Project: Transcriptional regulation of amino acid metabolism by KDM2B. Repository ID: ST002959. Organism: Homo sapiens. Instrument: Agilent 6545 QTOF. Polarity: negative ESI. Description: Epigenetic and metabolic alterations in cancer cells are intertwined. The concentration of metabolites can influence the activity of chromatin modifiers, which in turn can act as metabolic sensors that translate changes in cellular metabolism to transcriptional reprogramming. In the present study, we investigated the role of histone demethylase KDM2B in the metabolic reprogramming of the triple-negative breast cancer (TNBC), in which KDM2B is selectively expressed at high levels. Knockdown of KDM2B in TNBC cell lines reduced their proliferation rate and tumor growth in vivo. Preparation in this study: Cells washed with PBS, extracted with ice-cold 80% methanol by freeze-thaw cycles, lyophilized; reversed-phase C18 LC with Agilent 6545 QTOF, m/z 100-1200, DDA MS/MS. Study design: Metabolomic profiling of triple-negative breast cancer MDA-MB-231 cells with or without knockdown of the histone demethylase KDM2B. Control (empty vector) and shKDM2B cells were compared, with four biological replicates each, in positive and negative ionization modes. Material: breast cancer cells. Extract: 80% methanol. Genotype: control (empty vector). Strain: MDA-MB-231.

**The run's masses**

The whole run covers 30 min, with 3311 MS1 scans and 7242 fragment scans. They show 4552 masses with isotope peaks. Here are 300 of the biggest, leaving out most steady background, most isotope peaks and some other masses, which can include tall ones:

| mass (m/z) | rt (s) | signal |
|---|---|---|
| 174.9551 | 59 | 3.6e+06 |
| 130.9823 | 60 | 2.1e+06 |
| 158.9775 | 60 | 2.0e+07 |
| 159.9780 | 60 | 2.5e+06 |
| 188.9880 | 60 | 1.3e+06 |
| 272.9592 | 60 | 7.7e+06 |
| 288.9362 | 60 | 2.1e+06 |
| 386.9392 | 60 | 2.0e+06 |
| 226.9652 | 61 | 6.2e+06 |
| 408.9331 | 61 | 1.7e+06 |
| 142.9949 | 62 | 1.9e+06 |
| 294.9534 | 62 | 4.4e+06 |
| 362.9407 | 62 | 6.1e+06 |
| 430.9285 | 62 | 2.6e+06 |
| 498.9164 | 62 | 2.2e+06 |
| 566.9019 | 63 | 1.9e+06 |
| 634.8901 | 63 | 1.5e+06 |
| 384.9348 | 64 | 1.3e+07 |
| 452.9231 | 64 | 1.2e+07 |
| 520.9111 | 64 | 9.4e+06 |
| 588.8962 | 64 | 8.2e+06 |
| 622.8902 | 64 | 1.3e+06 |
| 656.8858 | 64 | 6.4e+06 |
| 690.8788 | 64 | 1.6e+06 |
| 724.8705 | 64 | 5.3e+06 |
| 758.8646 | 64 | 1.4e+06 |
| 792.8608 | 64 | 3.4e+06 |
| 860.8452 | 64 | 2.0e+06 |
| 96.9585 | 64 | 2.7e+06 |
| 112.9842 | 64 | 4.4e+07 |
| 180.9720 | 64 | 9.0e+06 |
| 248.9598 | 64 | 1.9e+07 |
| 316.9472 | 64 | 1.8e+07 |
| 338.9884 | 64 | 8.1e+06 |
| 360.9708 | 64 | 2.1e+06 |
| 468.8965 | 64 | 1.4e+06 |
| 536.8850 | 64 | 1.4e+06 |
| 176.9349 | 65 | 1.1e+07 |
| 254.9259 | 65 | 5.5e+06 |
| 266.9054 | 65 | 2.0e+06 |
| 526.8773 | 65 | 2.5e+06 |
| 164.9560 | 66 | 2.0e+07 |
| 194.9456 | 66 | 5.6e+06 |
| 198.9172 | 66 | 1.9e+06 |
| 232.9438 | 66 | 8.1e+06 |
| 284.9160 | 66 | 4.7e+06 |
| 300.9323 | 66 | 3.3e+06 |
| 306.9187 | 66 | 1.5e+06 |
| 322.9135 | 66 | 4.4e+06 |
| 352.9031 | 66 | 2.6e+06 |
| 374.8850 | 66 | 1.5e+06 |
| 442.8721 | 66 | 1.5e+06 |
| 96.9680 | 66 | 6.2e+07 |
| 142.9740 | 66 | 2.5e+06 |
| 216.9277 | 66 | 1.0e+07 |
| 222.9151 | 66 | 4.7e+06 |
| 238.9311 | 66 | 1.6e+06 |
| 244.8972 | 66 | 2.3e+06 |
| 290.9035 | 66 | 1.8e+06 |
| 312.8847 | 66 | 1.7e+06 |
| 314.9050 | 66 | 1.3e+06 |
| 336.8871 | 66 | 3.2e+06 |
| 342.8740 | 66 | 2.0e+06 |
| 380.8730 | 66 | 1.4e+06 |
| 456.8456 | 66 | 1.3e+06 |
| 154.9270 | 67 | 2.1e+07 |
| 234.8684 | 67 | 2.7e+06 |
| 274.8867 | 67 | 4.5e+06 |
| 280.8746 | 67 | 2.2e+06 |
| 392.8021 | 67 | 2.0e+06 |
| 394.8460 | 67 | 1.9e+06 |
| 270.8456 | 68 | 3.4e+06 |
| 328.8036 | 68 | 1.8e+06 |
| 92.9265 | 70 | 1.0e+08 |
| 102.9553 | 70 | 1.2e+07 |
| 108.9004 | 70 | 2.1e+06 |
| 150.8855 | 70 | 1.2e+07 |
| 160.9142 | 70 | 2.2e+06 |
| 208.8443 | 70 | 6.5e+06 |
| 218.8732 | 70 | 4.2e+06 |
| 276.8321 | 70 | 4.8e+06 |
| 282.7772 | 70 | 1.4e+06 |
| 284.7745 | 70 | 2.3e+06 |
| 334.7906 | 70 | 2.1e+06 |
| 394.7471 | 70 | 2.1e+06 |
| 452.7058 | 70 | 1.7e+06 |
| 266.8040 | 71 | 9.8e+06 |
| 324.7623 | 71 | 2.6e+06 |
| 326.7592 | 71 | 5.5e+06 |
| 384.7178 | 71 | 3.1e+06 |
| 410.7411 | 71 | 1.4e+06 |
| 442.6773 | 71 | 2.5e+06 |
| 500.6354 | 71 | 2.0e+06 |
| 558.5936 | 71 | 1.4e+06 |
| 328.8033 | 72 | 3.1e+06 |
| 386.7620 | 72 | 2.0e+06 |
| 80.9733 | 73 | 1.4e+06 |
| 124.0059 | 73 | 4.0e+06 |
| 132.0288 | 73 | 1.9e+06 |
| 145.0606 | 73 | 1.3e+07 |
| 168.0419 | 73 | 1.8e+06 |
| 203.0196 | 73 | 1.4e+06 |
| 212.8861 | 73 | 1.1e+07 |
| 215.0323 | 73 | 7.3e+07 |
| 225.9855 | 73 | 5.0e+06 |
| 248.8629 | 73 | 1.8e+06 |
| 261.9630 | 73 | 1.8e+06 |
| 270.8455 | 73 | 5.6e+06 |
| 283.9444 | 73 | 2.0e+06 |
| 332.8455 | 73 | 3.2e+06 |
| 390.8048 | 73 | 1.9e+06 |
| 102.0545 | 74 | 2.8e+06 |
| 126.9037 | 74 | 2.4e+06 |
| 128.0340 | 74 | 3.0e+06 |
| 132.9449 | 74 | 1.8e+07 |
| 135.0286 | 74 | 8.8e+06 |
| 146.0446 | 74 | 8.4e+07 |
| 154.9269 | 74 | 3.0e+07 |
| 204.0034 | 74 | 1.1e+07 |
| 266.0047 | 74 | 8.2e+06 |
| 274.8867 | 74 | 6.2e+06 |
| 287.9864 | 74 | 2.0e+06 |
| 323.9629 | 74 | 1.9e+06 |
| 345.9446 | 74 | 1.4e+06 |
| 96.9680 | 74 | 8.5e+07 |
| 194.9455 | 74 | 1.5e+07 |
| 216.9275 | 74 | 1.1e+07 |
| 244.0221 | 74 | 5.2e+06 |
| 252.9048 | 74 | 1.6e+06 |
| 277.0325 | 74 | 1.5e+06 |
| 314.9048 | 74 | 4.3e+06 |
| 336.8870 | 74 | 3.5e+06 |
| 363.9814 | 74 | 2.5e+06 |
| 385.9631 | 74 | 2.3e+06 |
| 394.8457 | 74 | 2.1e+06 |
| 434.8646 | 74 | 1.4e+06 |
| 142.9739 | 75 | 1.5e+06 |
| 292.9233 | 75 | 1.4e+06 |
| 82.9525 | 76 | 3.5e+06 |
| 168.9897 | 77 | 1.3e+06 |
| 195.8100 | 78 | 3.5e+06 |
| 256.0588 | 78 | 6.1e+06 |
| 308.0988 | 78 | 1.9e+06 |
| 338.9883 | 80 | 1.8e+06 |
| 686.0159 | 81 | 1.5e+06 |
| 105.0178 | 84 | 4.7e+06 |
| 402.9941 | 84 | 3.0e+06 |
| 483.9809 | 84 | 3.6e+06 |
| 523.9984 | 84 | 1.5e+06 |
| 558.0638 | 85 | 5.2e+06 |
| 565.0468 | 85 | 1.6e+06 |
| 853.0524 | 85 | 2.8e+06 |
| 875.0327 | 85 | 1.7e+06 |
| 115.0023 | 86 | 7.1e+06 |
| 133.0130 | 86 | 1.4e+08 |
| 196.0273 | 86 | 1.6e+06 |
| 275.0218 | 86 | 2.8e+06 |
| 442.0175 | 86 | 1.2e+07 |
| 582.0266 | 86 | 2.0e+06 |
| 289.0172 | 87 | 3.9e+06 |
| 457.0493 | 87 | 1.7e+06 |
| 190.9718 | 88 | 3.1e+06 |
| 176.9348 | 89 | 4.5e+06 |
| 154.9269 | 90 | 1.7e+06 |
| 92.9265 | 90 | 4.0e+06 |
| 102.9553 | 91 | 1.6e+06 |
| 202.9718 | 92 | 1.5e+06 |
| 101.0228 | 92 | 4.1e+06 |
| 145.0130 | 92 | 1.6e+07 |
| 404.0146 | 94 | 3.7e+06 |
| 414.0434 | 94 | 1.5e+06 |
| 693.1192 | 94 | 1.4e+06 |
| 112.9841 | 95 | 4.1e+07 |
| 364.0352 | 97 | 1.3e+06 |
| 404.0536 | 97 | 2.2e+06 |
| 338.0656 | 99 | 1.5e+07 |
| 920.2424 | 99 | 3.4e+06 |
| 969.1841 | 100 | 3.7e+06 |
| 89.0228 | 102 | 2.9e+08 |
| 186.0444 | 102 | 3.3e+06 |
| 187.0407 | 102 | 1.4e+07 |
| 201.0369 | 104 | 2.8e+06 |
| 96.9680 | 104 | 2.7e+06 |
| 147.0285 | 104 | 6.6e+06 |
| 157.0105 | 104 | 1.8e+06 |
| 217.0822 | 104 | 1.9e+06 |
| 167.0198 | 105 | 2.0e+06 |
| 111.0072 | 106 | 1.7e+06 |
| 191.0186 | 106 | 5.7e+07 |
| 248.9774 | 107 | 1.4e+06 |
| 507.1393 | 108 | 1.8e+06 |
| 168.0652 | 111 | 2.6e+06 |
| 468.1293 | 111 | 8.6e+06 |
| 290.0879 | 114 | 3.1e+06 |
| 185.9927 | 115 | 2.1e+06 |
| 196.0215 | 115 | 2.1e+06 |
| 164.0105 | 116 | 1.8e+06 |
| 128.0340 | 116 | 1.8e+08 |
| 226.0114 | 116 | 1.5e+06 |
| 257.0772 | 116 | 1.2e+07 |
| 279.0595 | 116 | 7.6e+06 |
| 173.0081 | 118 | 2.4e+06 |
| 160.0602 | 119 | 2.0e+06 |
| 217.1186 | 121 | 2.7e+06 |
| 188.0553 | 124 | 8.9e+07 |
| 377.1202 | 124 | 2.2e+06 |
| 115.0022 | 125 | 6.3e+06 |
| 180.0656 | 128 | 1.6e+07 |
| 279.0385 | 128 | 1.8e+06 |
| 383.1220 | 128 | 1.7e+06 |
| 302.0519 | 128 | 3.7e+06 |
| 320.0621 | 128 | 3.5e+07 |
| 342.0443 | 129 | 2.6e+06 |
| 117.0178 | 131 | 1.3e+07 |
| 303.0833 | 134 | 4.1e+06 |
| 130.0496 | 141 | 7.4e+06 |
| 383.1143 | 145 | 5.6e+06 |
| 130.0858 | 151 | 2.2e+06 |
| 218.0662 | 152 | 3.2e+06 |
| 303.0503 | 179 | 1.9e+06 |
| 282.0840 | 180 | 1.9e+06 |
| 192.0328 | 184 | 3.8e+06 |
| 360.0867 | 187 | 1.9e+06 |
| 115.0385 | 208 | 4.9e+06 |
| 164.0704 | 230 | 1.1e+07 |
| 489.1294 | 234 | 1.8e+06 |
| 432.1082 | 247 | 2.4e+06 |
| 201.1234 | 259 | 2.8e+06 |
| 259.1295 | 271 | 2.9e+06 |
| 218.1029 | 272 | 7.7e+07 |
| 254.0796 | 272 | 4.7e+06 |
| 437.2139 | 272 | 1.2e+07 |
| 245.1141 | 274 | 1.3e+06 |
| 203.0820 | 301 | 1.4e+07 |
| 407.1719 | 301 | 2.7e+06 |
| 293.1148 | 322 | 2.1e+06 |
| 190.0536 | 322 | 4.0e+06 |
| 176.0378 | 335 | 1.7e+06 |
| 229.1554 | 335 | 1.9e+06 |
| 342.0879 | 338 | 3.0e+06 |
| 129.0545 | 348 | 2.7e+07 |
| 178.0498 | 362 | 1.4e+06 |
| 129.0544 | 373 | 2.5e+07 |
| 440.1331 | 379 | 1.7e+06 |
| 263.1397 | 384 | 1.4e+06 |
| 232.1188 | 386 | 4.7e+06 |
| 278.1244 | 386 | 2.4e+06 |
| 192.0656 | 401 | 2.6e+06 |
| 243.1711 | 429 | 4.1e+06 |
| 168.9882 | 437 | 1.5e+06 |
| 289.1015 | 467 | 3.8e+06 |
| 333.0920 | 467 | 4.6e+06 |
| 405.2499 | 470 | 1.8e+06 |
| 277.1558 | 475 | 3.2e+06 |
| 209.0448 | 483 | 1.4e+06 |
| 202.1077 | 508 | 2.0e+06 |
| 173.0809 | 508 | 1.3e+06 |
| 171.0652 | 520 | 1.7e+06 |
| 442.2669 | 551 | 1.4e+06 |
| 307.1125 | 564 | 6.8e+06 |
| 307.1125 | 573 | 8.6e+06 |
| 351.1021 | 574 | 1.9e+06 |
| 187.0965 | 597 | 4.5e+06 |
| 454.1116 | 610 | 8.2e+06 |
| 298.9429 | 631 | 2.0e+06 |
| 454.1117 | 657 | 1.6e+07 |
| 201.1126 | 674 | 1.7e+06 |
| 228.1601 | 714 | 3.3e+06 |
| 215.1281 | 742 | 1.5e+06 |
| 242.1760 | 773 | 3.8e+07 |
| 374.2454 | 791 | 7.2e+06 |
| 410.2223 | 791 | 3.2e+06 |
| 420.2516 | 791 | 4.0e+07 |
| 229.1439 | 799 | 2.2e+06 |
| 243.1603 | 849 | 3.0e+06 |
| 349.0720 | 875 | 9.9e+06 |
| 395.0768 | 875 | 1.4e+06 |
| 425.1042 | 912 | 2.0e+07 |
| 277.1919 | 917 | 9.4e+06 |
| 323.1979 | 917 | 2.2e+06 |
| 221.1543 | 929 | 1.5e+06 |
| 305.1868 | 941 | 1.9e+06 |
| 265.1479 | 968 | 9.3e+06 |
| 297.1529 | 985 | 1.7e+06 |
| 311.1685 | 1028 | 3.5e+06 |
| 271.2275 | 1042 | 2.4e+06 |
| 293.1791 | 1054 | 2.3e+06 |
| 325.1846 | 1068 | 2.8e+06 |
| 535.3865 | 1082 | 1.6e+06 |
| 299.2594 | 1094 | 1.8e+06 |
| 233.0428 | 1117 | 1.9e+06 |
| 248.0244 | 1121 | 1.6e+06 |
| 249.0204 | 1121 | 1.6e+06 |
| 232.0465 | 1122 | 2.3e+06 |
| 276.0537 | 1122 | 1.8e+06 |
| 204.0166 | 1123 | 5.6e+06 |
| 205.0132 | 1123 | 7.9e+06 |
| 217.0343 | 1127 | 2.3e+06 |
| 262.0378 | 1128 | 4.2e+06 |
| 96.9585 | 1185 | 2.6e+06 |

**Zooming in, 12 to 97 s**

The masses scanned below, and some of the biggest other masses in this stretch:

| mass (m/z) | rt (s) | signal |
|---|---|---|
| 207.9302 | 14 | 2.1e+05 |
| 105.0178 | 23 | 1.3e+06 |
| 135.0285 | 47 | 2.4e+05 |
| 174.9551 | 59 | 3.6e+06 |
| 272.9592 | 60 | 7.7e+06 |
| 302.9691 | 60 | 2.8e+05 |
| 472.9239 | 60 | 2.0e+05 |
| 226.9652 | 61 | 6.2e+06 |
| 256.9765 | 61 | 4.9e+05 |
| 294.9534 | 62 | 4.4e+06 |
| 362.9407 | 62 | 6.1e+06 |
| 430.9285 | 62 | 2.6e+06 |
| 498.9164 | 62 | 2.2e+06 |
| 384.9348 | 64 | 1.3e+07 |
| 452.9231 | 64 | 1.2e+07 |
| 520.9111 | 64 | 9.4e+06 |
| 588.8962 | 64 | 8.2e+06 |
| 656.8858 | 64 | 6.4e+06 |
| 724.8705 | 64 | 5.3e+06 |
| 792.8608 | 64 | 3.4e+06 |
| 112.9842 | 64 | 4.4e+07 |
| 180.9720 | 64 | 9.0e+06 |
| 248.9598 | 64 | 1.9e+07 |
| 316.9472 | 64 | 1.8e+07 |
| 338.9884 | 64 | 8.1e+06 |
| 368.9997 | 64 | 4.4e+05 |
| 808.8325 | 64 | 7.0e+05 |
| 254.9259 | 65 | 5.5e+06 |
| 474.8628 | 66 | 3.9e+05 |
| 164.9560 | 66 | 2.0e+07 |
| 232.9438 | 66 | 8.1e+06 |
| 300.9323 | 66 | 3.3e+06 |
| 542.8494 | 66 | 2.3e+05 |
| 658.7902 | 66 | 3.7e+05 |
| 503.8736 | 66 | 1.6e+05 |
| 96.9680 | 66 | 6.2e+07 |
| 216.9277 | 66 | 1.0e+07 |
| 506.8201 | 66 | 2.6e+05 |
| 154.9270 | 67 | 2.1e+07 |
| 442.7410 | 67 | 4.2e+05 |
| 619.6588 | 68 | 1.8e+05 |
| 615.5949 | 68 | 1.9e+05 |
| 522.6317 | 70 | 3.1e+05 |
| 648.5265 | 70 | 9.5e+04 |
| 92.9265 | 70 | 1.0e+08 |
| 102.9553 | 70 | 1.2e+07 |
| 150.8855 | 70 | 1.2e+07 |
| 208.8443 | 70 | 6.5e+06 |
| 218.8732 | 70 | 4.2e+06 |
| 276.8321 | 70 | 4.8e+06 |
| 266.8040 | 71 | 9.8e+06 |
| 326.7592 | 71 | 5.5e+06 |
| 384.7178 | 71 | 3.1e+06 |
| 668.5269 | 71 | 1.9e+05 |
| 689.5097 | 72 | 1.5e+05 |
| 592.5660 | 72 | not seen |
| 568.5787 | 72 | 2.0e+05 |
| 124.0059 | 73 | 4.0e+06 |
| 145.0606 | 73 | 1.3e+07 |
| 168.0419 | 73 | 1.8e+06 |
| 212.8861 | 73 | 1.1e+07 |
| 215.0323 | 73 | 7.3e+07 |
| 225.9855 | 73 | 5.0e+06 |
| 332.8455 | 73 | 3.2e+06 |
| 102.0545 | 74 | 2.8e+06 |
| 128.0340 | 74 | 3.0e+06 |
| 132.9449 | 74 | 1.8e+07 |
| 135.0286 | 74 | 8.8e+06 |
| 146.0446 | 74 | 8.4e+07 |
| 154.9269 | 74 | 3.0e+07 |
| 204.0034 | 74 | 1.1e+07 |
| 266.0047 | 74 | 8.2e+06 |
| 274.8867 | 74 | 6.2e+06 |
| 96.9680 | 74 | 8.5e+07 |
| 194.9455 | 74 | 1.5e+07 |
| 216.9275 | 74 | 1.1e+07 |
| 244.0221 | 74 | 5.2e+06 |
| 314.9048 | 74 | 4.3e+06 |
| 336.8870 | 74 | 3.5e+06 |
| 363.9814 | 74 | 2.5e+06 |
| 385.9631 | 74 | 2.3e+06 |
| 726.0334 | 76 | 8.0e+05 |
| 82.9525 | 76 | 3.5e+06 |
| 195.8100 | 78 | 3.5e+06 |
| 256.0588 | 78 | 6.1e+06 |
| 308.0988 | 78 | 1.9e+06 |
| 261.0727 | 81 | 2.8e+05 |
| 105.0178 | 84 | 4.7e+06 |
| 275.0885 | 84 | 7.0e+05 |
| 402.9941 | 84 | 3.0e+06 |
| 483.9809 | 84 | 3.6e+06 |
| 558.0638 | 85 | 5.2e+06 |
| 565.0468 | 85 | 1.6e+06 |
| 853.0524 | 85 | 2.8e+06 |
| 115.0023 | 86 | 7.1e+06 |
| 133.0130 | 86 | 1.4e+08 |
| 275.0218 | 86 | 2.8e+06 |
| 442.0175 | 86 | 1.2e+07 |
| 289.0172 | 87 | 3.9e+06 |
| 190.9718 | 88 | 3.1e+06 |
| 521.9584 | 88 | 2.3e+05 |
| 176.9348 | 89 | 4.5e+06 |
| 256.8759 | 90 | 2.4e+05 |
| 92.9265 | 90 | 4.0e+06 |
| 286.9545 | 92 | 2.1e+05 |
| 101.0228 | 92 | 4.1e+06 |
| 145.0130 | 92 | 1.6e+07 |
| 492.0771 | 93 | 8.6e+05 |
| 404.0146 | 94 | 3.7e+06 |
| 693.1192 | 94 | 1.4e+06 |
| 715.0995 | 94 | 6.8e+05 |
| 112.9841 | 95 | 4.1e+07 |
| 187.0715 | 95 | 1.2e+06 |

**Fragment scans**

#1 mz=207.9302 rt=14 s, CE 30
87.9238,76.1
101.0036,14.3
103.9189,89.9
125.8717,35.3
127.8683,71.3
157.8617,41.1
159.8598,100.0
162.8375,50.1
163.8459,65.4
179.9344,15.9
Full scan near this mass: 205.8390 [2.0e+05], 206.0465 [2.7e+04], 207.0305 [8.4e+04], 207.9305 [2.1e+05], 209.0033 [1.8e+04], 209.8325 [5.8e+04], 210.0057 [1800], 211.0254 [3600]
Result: Reads as inorganic or metal-containing ion.

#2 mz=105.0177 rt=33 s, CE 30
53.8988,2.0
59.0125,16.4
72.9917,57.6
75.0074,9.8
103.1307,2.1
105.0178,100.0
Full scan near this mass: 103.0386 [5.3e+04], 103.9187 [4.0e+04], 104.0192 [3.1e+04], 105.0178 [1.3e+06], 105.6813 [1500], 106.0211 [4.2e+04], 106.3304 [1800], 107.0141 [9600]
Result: Losses from the precursor: CH2O to 75.0074, CH4O to 72.9917, CH2O2 to 59.0125.

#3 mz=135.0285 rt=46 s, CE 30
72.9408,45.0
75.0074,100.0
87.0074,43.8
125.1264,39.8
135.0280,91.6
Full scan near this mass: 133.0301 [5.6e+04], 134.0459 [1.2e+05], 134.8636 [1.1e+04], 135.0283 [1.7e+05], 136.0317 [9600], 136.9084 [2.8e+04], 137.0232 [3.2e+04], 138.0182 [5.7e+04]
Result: Composition C4H7O5-; not identified further.
Assigned peaks: 75.0074: C2H3O3-; 87.0074: C3H3O3-; 135.0280: C4H7O5- (precursor)

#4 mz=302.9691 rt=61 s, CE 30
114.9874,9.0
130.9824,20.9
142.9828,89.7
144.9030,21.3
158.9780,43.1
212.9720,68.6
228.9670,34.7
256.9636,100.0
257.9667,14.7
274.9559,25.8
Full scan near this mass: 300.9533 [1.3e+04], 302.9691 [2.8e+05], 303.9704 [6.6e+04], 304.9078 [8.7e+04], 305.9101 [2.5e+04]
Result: Reads as inorganic or metal-containing ion.

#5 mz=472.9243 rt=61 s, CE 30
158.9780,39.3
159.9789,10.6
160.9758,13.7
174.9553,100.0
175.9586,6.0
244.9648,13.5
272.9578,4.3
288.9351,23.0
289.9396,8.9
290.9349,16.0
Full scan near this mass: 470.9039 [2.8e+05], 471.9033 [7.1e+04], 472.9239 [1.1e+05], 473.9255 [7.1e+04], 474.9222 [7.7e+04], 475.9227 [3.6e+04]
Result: Reads as inorganic or metal-containing ion.

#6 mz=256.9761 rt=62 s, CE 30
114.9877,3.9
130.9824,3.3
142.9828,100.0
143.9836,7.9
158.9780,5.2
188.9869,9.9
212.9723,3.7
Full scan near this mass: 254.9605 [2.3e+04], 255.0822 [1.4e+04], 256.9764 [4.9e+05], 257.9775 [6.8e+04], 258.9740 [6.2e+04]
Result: Reads as inorganic or metal-containing ion.

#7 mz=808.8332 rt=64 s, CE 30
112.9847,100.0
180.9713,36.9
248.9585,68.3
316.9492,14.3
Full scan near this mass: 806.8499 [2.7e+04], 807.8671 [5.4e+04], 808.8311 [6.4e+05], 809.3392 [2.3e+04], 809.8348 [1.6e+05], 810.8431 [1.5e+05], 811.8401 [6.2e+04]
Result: Probably not a sample metabolite as such: salt cluster ion, C12H12O24Na10K-.

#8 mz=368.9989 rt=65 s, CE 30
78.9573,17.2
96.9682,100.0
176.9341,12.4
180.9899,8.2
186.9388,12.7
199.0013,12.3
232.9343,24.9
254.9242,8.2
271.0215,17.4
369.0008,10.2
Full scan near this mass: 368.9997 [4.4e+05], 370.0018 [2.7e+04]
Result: Formula candidates: C8H11N4O9P2- 0.09.

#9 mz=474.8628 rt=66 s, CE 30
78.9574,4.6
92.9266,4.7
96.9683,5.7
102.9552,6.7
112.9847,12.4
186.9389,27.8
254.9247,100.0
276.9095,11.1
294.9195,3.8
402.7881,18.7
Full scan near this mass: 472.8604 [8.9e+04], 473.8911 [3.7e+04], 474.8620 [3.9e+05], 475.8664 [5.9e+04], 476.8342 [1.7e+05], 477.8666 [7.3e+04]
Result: Reads as inorganic or metal-containing ion.

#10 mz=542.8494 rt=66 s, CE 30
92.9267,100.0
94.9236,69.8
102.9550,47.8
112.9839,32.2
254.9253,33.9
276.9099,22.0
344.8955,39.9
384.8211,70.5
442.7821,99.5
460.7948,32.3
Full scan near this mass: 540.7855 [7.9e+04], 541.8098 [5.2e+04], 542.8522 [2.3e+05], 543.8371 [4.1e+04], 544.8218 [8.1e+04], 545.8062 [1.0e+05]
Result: Reads as inorganic or metal-containing ion.

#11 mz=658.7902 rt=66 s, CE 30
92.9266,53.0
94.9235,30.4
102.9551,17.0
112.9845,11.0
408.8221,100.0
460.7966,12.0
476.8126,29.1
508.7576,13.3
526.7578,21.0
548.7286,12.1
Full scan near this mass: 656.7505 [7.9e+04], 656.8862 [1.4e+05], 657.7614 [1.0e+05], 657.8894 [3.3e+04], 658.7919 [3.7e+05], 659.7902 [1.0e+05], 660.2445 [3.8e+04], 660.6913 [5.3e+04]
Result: Reads as inorganic or metal-containing ion.

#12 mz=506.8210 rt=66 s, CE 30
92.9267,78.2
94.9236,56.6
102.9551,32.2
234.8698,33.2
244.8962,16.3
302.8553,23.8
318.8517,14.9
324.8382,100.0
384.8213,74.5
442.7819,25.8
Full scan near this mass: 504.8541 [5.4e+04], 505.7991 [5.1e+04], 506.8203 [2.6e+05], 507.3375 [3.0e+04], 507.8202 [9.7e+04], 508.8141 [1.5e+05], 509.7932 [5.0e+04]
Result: Reads as inorganic or metal-containing ion.

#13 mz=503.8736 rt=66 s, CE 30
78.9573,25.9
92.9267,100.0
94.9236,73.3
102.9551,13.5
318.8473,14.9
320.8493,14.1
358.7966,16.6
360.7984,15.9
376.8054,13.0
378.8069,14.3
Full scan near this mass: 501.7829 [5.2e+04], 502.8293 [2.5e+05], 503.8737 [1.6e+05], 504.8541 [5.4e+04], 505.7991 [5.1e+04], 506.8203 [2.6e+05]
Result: Reads as inorganic or metal-containing ion.

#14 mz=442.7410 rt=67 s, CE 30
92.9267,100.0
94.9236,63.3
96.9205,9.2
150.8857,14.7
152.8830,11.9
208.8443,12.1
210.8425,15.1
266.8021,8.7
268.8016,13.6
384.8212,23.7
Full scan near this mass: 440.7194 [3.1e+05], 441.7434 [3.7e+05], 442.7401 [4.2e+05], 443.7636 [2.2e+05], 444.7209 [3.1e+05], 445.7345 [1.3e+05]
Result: Reads as inorganic or metal-containing ion.

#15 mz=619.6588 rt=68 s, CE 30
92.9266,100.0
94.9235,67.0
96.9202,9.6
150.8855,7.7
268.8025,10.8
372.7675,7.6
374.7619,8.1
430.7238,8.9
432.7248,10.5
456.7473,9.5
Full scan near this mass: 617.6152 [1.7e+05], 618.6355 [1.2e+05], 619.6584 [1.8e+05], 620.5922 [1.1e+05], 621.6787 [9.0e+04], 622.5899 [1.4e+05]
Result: Reads as inorganic or metal-containing ion.

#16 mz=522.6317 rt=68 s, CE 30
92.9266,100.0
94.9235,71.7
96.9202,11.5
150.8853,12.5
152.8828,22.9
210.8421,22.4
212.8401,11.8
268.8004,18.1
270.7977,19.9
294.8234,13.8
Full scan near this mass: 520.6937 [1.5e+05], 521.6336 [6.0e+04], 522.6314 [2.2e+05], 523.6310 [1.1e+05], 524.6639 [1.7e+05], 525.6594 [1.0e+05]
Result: Reads as inorganic or metal-containing ion.

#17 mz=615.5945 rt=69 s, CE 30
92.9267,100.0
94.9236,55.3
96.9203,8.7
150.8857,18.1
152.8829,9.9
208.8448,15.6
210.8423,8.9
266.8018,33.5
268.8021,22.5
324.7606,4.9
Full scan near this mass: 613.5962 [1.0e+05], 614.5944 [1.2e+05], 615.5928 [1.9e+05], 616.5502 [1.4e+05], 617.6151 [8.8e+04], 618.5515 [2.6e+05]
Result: Reads as inorganic or metal-containing ion.

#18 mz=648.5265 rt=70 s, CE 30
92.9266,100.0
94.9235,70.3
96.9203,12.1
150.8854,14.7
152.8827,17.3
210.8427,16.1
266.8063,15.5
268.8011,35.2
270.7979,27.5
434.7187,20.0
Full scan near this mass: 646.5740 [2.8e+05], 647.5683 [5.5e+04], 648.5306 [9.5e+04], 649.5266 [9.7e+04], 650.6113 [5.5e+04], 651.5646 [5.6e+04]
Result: Reads as inorganic or metal-containing ion.

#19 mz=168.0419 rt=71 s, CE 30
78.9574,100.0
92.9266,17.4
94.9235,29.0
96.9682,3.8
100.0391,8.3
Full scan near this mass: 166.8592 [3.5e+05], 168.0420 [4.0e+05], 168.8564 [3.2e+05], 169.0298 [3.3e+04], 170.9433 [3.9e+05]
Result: Composition C4H11NO4P-; not identified further. Much of the strong signal is not assigned to this ion.

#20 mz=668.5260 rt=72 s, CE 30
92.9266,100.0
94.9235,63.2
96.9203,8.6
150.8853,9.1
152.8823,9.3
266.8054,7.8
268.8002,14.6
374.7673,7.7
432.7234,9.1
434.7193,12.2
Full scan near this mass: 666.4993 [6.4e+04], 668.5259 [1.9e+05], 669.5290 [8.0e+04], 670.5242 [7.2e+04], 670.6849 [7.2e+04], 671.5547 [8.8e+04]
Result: Reads as inorganic or metal-containing ion.

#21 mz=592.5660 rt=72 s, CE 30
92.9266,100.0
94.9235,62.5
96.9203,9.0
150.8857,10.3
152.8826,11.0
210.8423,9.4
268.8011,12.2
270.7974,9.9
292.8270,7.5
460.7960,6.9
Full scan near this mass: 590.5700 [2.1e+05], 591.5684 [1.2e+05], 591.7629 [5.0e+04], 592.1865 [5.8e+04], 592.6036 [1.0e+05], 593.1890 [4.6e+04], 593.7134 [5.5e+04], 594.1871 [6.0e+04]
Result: Reads as inorganic or metal-containing ion.

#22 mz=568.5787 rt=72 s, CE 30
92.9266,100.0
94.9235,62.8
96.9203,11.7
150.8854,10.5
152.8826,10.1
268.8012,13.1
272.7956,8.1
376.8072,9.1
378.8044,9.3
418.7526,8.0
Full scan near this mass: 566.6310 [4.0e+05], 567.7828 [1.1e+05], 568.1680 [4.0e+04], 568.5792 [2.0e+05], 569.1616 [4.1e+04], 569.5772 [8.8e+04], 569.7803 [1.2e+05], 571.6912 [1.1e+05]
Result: Reads as inorganic or metal-containing ion.

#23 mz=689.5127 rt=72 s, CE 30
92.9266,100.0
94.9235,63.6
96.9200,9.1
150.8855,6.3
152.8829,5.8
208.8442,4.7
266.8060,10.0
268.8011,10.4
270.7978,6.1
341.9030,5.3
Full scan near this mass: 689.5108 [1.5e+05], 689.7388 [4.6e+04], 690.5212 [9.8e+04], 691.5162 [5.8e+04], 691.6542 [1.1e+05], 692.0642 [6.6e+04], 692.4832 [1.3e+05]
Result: Reads as inorganic or metal-containing ion.

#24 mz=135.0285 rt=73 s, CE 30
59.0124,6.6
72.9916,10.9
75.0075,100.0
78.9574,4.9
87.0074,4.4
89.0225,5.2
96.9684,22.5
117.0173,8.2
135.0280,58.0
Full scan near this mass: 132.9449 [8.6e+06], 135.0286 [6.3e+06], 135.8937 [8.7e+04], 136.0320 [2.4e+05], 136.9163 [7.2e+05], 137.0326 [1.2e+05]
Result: Composition C4H7O5-; not identified further.
Assigned peaks: 59.0124: C2H3O2-; 72.9916: C2HO3-; 75.0075: C2H3O3-; 87.0074: C3H3O3-; 135.0280: C4H7O5- (precursor)

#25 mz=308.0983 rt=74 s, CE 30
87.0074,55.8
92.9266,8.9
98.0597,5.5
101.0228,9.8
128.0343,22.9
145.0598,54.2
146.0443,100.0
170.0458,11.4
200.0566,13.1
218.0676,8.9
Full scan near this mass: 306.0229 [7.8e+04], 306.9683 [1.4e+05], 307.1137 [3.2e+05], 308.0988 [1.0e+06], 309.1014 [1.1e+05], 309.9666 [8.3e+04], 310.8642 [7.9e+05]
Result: Ion C11H18NO9-, likely [M-H]- of C11H19NO9; structure open. Likely class: Carboxylic acids and derivatives.
Assigned peaks: 87.0074: C3H3O3-; 98.0597: C5H8NO-; 101.0228: C4H5O3-; 128.0343: C5H6NO3-; 146.0443: C5H8NO4-

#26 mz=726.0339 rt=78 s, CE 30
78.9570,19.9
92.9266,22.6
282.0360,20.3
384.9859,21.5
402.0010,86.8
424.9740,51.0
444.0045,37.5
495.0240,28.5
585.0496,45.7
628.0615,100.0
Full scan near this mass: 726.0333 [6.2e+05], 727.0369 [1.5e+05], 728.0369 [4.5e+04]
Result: No annotation.

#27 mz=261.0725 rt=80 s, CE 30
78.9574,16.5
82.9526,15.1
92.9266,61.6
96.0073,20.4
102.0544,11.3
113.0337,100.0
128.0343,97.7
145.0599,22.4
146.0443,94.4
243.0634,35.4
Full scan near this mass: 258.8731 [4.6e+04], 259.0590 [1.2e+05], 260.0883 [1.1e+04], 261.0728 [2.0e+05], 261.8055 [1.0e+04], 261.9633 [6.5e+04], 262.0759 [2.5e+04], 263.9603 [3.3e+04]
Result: Ion C9H13N2O7-, likely [M-H]- of C9H14N2O7; structure open. Likely class: Carboxylic acids and derivatives.
Assigned peaks: 96.0073: C4H2NO2-; 102.0544: C4H8NO2-; 113.0337: C4H5N2O2-; 128.0343: C5H6NO3-; 145.0599: C5H9N2O3-; 146.0443: C5H8NO4-
Possible structures for C9H14N2O7 [M-H]- (probability): 0.16 NC(CCC(=O)O)C(=O)NC(CC(=O)O)C(=O)O; 0.09 Glutamylaspartate, NC(CCC(=O)NC(CC(=O)O)C(=O)O)C(=O)O; 0.06 Asp-Glu, NC(CC(=O)O)C(=O)NC(CCC(=O)O)C(=O)O; 0.69 not listed

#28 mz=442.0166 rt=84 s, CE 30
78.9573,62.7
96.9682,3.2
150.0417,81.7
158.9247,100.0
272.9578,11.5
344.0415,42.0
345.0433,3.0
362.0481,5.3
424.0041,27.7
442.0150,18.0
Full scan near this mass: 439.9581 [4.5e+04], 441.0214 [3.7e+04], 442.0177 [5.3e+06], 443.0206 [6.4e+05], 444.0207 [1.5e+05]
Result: [M-H]-, C10H15N5O11P2, Nc1nc(=O)c2ncn(C3OC(COP(=O)(O)OP(=O)(O)O)C(O)C3O)c2[nH]1, Guanosine diphosphate [level 2]. (Purine nucleotides).
Assigned peaks: 96.9682: H2O4P- dihydrogen phosphate; 272.9578: C8H5NO6P2-•; 362.0481: C10H13N5O8P- (*OP(=O)(O)OCC1OC(n2cnc3c(=O)nc(N)[nH]c32)C(O)C1O); 424.0041: C10H12N5O10P2-; 442.0150: C10H14N5O11P2- (precursor)

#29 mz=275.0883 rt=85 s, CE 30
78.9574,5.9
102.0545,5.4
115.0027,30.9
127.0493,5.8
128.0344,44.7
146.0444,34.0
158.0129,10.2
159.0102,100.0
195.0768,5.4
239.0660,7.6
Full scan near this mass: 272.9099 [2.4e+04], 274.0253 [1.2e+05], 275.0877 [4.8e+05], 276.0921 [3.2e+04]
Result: Composition C10H15N2O7-; not identified further.

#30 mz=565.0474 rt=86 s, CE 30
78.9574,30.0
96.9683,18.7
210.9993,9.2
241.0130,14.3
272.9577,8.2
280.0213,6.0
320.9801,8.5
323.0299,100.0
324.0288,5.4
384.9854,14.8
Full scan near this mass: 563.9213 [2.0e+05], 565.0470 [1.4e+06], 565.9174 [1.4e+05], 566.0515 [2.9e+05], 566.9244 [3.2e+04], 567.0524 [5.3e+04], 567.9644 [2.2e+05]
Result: [M-H]-, C15H24N2O17P2, O=c1nc(O)ccn1C1OC(COP(=O)(O)OP(=O)(O)OC2OC(CO)C(O)C(O)C2O)C(O)C1O, Uridine diphosphate glucose [level 2] Stereochemistry is not determined. Belongs to Pyrimidine nucleotides.
Assigned peaks: 96.9683: H2O4P-; 210.9993: C5H8O7P-; 280.0213: C8H11NO8P-; 323.0299: C14H12O7P-

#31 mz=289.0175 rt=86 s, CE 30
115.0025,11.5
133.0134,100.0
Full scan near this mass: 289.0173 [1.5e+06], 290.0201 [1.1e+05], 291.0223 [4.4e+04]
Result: Composition C8H10NaO10-; not identified further. This ion alone may not settle the call.
Assigned peaks: 115.0025: C4H3O4-; 133.0134: C4H5O5-

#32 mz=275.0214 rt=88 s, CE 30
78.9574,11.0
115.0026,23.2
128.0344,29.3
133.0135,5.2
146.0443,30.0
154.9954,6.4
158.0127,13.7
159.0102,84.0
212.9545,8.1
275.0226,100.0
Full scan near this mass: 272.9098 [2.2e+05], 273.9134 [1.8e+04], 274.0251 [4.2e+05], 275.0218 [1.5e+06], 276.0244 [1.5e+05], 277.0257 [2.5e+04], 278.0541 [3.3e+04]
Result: Not annotated.

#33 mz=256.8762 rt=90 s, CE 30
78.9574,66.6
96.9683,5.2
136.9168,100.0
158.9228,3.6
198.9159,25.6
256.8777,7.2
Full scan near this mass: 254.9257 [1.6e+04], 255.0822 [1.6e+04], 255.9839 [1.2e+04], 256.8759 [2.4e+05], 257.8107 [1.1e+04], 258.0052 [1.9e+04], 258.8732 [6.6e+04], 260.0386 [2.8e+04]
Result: Reads as inorganic or metal-containing ion.

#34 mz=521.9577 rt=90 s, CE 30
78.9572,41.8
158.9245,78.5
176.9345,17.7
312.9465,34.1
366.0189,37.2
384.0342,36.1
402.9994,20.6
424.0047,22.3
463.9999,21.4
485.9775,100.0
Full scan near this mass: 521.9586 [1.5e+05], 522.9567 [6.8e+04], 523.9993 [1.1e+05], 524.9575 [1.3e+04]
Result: Losses from the precursor: HCl to 485.9775.

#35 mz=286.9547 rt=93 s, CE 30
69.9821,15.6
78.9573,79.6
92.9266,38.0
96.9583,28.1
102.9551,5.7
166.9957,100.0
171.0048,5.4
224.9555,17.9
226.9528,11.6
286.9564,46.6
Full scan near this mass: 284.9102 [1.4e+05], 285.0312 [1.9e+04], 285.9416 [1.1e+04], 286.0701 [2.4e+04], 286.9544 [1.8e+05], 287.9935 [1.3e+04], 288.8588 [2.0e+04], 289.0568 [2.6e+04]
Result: Reads as inorganic or metal-containing ion.

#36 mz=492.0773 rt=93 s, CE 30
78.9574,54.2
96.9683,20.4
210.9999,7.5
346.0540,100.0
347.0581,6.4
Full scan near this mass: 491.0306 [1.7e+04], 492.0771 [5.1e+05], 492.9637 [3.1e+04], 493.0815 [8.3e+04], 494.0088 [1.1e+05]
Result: Ion C15H19N5O12P-, likely [M-H]- of C15H20N5O12P; structure open. Likely class: Purine nucleotides.
Assigned peaks: 96.9683: H2O4P-; 210.9999: C5H8O7P-
Possible structures (probability): 0.16 Nc1ncnc2c1ncn2C1OC(COP(=O)(O)OC(=O)C(O)C(O)C(O)C=O)C(O)C1O as [M-H]- (in silico); 0.05 Nc1ncnc2c1ncn2C1OC(COP(=O)(O)OC2OC(C(=O)O)C(O)C2O)C(O)C1O as [M-H]- (in silico); 0.04 Adenylosuccinate, Nc1ncnc2c1ncn2C1OC(COP(=O)(O)OC(=O)CCC(=O)O)C(O)C1O as [M+HCOO]-; 0.75 not listed

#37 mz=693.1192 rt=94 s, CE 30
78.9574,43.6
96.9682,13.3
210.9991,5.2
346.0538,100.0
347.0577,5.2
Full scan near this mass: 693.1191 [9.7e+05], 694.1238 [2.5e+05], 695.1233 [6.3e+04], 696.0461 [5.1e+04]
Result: Composition C20H27N10O14P2-; not identified further. Likely class: Purine nucleotides.
Assigned peaks: 96.9682: H2O4P-

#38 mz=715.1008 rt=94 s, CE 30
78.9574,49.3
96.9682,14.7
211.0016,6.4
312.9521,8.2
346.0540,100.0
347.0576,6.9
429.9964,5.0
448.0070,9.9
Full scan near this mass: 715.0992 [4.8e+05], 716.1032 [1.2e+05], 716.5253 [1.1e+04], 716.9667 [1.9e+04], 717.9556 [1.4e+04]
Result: Composition C20H26N10NaO14P2-; not identified further. This ion alone may not settle the call.
Assigned peaks: 78.9574: O3P-; 96.9682: H2O4P-

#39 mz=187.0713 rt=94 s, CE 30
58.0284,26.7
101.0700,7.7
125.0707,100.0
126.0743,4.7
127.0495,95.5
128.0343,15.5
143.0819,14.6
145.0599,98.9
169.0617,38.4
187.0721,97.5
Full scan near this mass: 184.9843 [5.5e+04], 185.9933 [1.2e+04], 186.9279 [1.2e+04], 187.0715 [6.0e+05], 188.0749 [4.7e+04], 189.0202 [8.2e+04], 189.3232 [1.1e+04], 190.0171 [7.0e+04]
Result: C7H12N2O4, seen as [M-H]-. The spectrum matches Aceglutamide, CC(=O)NC(CCC(N)=O)C(=O)O (MSI level 2). Class: Carboxylic acids and derivatives.
Assigned peaks: 58.0284: C2H4NO-; 125.0707: C6H9N2O-; 127.0495: C5H7N2O2-; 128.0343: C5H6NO3-; 143.0819: C6H11N2O2-; 145.0599: C5H9N2O3-; 187.0721: C7H11N2O4- (precursor)

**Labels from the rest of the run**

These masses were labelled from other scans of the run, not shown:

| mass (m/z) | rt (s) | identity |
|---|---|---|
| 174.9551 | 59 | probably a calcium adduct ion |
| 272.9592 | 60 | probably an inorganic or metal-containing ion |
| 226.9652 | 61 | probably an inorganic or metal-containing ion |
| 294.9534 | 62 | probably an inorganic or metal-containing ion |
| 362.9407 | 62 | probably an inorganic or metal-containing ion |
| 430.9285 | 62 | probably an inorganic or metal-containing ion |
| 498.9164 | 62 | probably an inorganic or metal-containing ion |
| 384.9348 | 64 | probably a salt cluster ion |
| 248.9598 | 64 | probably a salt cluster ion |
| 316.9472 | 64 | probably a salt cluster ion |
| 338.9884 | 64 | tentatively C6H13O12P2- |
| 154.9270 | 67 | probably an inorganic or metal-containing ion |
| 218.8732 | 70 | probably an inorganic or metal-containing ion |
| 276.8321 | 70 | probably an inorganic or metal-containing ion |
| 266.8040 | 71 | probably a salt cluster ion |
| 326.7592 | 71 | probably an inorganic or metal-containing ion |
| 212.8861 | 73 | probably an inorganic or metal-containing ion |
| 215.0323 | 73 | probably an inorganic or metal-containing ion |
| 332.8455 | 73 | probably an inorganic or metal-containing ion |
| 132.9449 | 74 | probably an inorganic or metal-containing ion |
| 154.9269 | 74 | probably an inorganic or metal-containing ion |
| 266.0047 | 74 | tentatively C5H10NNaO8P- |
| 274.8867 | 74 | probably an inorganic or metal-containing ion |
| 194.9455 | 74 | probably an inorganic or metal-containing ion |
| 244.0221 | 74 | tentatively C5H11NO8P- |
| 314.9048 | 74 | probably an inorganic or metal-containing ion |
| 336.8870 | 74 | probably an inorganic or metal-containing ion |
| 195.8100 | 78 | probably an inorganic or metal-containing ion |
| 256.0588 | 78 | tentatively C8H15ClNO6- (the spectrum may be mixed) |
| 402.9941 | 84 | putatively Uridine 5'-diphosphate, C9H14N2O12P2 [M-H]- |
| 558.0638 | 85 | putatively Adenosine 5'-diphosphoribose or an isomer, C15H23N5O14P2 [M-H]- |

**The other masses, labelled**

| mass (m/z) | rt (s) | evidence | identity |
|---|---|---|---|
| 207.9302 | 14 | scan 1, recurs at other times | probably an inorganic or metal-containing ion (perhaps background, or a peak's tail) |
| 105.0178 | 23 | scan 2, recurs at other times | unassigned (perhaps background, or a peak's tail) |
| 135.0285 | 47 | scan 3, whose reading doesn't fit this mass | unassigned |
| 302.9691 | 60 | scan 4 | probably an inorganic or metal-containing ion |
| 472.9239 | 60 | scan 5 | probably an inorganic or metal-containing ion |
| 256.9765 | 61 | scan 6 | probably an inorganic or metal-containing ion |
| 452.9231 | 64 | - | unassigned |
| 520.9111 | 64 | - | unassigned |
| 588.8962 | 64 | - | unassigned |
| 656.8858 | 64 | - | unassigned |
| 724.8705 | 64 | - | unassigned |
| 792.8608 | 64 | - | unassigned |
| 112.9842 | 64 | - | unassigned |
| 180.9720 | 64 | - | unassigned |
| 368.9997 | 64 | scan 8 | unassigned |
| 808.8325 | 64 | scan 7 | probably a salt cluster ion |
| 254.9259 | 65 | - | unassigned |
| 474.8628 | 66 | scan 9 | probably an inorganic or metal-containing ion |
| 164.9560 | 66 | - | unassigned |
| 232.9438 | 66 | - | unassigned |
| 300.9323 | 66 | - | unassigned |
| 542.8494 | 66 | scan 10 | probably an inorganic or metal-containing ion |
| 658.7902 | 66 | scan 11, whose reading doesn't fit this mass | unassigned |
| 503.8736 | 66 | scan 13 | probably an inorganic or metal-containing ion |
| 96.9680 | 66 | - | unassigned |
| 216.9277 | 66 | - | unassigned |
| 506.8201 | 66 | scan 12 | probably an inorganic or metal-containing ion |
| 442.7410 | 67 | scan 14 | probably an inorganic or metal-containing ion |
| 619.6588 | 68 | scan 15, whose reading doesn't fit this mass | unassigned |
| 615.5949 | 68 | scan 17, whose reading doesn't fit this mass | unassigned |
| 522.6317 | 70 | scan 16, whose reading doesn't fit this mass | unassigned |
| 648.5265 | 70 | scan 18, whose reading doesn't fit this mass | unassigned |
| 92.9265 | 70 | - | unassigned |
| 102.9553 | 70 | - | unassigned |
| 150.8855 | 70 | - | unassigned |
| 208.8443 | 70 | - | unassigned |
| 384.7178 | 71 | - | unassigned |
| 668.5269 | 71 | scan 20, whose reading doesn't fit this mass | unassigned |
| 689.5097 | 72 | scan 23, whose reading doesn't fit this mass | unassigned |
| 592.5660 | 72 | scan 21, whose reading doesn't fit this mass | unassigned |
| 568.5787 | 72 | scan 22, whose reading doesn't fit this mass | unassigned |
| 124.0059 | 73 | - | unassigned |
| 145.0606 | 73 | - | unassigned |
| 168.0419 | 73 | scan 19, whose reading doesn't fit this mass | unassigned |
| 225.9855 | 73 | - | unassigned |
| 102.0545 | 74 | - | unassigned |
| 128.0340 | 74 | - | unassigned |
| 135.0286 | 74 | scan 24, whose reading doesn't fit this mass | unassigned |
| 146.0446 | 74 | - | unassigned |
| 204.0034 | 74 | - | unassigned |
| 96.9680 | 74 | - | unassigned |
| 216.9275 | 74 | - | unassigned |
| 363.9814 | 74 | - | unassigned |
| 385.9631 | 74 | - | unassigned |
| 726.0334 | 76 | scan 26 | unassigned |
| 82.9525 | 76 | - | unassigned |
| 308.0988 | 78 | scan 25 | probably C11H19NO9 [M-H]- |
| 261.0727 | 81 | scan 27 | probably C9H14N2O7 [M-H]- |
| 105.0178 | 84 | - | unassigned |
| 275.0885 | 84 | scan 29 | probably C10H15N2O7- |
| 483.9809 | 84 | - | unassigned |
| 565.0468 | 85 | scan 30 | putatively Uridine diphosphate glucose or an isomer, C15H24N2O17P2 [M-H]- |
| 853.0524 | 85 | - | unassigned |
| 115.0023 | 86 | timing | probably an in-source fragment of the molecule that gives 289.0172 (C8H10NaO10-) |
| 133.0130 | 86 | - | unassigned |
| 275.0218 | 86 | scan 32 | unassigned |
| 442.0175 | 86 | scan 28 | putatively Guanosine diphosphate, C10H15N5O11P2 [M-H]- |
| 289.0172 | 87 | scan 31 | probably C8H10NaO10- |
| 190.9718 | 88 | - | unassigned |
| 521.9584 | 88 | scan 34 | unassigned |
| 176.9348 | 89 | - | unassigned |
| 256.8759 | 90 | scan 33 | probably an inorganic or metal-containing ion |
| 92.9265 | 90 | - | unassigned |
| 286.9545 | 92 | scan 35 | probably an inorganic or metal-containing ion |
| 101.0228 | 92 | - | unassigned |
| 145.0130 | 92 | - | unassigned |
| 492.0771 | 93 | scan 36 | probably C15H20N5O12P [M-H]- |
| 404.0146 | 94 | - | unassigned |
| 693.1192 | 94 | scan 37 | C20H27N10O14P2- |
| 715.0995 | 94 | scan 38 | probably C20H26N10NaO14P2- |
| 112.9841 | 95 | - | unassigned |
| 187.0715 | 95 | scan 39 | putatively Aceglutamide, C7H12N2O4 [M-H]- |